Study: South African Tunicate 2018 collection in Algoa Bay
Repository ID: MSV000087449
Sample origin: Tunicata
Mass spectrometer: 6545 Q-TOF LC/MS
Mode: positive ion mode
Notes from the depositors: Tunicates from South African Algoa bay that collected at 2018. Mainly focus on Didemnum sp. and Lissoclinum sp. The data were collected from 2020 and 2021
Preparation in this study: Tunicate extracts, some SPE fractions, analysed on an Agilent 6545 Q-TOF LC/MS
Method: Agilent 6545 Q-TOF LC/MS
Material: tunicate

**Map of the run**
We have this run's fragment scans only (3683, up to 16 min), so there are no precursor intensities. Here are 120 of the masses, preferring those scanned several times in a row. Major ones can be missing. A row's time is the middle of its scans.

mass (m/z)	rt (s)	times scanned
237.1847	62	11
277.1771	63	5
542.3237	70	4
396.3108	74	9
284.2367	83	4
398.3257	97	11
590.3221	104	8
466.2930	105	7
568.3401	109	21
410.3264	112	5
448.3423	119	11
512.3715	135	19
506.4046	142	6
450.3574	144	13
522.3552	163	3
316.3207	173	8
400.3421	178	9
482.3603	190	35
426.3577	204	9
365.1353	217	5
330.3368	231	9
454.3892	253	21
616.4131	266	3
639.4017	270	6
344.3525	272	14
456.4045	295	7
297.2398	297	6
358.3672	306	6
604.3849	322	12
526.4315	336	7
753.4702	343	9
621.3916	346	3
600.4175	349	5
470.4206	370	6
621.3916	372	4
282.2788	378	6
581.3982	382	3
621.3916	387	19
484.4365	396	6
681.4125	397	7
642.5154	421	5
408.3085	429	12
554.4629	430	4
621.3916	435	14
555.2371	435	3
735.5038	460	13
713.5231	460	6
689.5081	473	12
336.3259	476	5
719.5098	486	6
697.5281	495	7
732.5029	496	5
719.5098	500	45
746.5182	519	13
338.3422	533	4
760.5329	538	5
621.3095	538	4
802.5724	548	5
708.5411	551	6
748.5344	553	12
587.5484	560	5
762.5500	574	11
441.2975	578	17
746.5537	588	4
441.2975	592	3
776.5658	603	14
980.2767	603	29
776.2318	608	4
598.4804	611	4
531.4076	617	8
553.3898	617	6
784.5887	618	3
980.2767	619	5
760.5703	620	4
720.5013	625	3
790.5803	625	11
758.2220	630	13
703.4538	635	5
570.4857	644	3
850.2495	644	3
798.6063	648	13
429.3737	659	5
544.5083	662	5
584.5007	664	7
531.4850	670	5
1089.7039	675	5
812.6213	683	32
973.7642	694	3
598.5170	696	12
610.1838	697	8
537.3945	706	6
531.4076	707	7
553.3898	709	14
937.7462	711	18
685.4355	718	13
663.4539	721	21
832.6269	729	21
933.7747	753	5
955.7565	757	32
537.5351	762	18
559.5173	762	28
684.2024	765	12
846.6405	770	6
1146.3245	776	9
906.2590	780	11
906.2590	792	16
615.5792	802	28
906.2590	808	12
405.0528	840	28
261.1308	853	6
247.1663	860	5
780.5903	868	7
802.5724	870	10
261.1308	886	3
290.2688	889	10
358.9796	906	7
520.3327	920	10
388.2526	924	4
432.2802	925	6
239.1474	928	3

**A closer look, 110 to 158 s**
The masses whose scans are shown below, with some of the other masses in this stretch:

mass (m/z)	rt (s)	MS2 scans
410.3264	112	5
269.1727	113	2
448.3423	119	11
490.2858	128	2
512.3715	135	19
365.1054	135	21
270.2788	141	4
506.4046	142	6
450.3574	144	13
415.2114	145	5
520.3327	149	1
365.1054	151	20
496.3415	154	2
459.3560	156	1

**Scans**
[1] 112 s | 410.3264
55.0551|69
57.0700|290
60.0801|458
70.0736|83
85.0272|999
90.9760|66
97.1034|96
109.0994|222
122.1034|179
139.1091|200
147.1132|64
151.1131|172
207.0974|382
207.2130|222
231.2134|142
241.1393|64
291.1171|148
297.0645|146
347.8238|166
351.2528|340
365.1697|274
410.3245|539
Level 3: CAR 17:2 | C24H43NO4 | [M+H]+. Double-bond position and branching are not determined.
Assigned peaks:
  55.0551 = C4H7+
  57.0700 = C4H9+
  60.0801 = C3H10N+
  351.2528 = C21H35O4+ (loss of C3H9N)
  410.3245 = precursor

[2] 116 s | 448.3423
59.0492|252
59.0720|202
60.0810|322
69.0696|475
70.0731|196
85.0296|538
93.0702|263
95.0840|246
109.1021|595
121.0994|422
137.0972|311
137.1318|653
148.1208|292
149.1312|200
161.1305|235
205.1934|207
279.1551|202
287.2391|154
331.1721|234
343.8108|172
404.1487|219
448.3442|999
Ion formula C27H46NO4+; adduct and structure open.

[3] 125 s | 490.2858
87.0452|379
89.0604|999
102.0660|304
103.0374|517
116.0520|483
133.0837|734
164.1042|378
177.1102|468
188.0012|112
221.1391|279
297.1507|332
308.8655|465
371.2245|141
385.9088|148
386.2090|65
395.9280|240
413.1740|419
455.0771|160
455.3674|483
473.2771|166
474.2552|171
Fragments with one fitting formula: 102.0660 C3H8N3O+, 89.0604 C4H9O2+. Possible markers: 89.0604 (polyethylene glycol unit).

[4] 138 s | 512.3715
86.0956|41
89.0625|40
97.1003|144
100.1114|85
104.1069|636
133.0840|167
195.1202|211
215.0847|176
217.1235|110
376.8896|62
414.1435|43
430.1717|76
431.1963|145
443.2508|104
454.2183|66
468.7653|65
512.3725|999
C25H55NO7P+; most likely C25H54NO7P as [M+H]+. No structure assigned.

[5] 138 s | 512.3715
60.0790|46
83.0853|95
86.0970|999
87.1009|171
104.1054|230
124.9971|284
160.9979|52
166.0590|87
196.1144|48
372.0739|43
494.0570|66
C25H55NO7P+; most likely C25H54NO7P as [M+H]+. No structure assigned. A better scan would help confirm this. Confidence 0.75.
Chance of each structure for C25H54NO7P [M+H]+:
  1-O-(2-methoxyhexadecyl)-glycerol-3-phosphocholine, CCCCCCCCCCCCCCC(COCC(O)COP(=O)([O-])OCC[N+](C)(C)C)OC, p=0.29
  CCCCCCCCCCCCCCC(O)COCC(COP(=O)([O-])OCC[N+](C)(C)C)OC, p=0.21
  CCCCCCCCCCCCCCCC(C)(O)OCC(O)COP(=O)([O-])OCC[N+](C)(C)C, p=0.10
  not listed, p=0.40
Assigned peaks:
  83.0853 = C6H11+
  86.0970 = C5H12N+

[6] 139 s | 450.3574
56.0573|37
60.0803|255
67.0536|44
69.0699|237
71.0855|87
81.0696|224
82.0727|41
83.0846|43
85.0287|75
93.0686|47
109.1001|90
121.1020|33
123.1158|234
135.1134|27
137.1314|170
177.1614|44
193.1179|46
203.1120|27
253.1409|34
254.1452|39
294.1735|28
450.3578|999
Ion formula C27H48NO4+; adduct and structure open. Confidence 0.96.
Assigned peaks:
  60.0803 = C3H10N+
  67.0536 = C5H7+
  69.0699 = C5H9+
  71.0855 = C5H11+
  81.0696 = C6H9+
  83.0846 = C6H11+
  85.0287 = C4H5O2+
  109.1001 = C8H13+
  121.1020 = C9H13+
  123.1158 = C9H15+
  450.3578 = precursor

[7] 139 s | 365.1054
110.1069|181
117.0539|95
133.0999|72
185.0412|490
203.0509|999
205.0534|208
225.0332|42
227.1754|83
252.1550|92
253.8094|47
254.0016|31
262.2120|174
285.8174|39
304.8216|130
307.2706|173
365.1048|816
Ion formula C12H22NaO11+; adduct and structure open. A better scan would help confirm this.

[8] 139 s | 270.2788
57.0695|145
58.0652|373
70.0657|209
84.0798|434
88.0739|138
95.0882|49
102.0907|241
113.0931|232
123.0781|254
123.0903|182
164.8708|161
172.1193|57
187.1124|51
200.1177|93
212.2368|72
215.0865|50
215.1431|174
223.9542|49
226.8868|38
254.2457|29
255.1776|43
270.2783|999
Best ion formula, uncertain: C17H36NO+.

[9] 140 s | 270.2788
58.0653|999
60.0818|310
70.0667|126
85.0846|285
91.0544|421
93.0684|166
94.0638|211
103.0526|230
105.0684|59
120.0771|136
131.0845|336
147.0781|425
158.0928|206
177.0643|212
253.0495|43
Ion formula C17H36NO+; adduct and structure open. A better scan would help confirm this.

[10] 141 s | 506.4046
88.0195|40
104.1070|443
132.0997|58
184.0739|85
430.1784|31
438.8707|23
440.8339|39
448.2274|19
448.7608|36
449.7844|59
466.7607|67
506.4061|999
Formula candidates: C27H56NO7+, score 0.18. Fragments with one fitting formula: 104.1070 C5H14NO+. Possible markers: 104.1070 (choline).

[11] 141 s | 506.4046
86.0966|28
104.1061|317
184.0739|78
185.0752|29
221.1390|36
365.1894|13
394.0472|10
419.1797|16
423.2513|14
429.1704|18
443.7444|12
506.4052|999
Formula candidates: C27H56NO7+, score 0.58. Fragments with one fitting formula: 104.1061 C5H14NO+, 86.0966 C5H12N+. Possible markers: 104.1061 (choline).

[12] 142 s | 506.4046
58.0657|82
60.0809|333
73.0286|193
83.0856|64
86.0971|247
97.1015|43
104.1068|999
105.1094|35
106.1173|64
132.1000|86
Formula candidates: C27H56NO7+, score 0.85. Assuming C27H56NO7+: assigned ions: 97.1015 C7H13+, 83.0856 C6H11+, 73.0286 C3H5O2+.

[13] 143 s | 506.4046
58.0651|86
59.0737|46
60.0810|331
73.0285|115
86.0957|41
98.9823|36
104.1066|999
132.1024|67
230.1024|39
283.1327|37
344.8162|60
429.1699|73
Formula candidates: C27H56NO7+, score 0.87. Fragments with one fitting formula: 132.1024 C6H14NO2+, 104.1066 C5H14NO+, 73.0285 C3H5O2+, 60.0810 C3H10N+, 58.0651 C3H8N+. Possible markers: 104.1066 (choline).

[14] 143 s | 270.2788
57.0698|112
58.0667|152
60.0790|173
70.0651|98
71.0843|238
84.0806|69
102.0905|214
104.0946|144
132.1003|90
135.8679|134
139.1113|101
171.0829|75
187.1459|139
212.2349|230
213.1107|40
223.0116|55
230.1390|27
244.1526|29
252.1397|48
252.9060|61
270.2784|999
Best ion formula, uncertain: C17H36NO+.

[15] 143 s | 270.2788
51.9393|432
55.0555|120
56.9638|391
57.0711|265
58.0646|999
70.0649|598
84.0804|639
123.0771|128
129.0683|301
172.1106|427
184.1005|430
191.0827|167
Best ion formula, uncertain: C17H36NO+.

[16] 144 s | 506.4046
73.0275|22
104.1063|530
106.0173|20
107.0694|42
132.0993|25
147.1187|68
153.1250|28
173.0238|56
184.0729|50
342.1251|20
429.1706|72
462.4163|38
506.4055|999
Formula candidates: C27H56NO7+, score 0.58. Assuming C27H56NO7+: assigned product ions: 462.4163 C26H56NO5+, 107.0694 C4H11O3+, 73.0275 C3H5O2+.

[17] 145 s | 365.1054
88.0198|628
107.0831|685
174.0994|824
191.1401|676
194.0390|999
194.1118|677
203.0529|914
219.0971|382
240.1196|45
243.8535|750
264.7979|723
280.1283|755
Best ion formula, uncertain: C12H22NaO11+. Much of the strong signal is not assigned to this ion.

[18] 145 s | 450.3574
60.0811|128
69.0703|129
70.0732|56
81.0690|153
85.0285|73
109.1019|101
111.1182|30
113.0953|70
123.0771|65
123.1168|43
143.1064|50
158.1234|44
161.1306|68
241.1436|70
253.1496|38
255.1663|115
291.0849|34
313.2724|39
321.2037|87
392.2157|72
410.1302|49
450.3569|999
Best ion formula, uncertain: C27H48NO4+. Confidence 0.82.
Assigned peaks:
  60.0811 = C3H10N+
  69.0703 = C5H9+
  81.0690 = C6H9+
  85.0285 = C4H5O2+
  109.1019 = C8H13+
  113.0953 = C7H13O+
  123.1168 = C9H15+
  143.1064 = C8H15O2+
  241.1436 = C13H21O4+
  313.2724 = C19H37O3+
  450.3569 = precursor

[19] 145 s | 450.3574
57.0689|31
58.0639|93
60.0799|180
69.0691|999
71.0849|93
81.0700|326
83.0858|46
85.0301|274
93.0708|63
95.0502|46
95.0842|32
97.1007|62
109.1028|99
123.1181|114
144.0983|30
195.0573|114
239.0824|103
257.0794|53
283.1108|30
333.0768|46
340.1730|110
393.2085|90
Ion formula C27H48NO4+; adduct and structure open. A better scan would help confirm this. Confidence 0.94.
Assigned peaks:
  60.0799 = C3H10N+
  69.0691 = C5H9+
  71.0849 = C5H11+
  81.0700 = C6H9+
  83.0858 = C6H11+
  93.0708 = C7H9+
  97.1007 = C7H13+

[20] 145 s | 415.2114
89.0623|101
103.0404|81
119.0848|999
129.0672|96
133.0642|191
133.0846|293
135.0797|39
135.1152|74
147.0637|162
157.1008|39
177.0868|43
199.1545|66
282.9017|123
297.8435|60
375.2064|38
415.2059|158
Best ion formula, uncertain: C24H31O6+. A better scan would help confirm this. Confidence 0.89.
Chance of each structure:
  Dimethyldibenzylidene sorbitol, Cc1ccc(C2OC3COC(c4ccc(C)c(C)c4)OC3C(C(O)CO)O2)cc1C as [M+H]+, p=0.07
  Schizandrin, COc1cc2c(c(OC)c1OC)-c1c(cc(OC)c(OC)c1OC)CC(C)(O)C(C)C2 as [M+H-H2O]+, p=0.07
  CCc1ccc(C2OC3COC(c4ccc(CC)cc4)OC3C(C(O)CO)O2)cc1 as [M+H]+, p=0.04
  not listed, p=0.82
Assigned peaks:
  119.0848 = C9H11+
  133.0642 = C9H9O+

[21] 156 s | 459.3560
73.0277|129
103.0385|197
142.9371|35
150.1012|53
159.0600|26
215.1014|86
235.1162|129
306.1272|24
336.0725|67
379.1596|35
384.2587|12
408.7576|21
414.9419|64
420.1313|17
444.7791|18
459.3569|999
Fragments with one fitting formula: 103.0385 C4H7O3+, 73.0277 C3H5O2+.

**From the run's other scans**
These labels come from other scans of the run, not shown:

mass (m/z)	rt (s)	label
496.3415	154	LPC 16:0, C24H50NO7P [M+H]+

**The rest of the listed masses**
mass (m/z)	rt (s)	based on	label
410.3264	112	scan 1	CAR 17:2, C24H43NO4 [M+H]+
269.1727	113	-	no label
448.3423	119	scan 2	probably C27H46NO4+
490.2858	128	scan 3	no label
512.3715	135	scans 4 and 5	probably C25H54NO7P [M+H]+
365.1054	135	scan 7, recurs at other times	probably C12H22NaO11+ (perhaps background, or a peak's tail)
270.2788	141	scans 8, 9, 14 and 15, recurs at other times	tentatively C17H36NO+ (perhaps background, or a peak's tail)
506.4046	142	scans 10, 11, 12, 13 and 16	no label
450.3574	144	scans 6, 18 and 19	C27H48NO4+
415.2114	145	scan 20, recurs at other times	tentatively C24H31O6+ (perhaps background, or a peak's tail)
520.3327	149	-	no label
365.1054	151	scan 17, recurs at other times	tentatively C12H22NaO11+ (the spectrum may be mixed) (perhaps background, or a peak's tail)
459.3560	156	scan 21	no label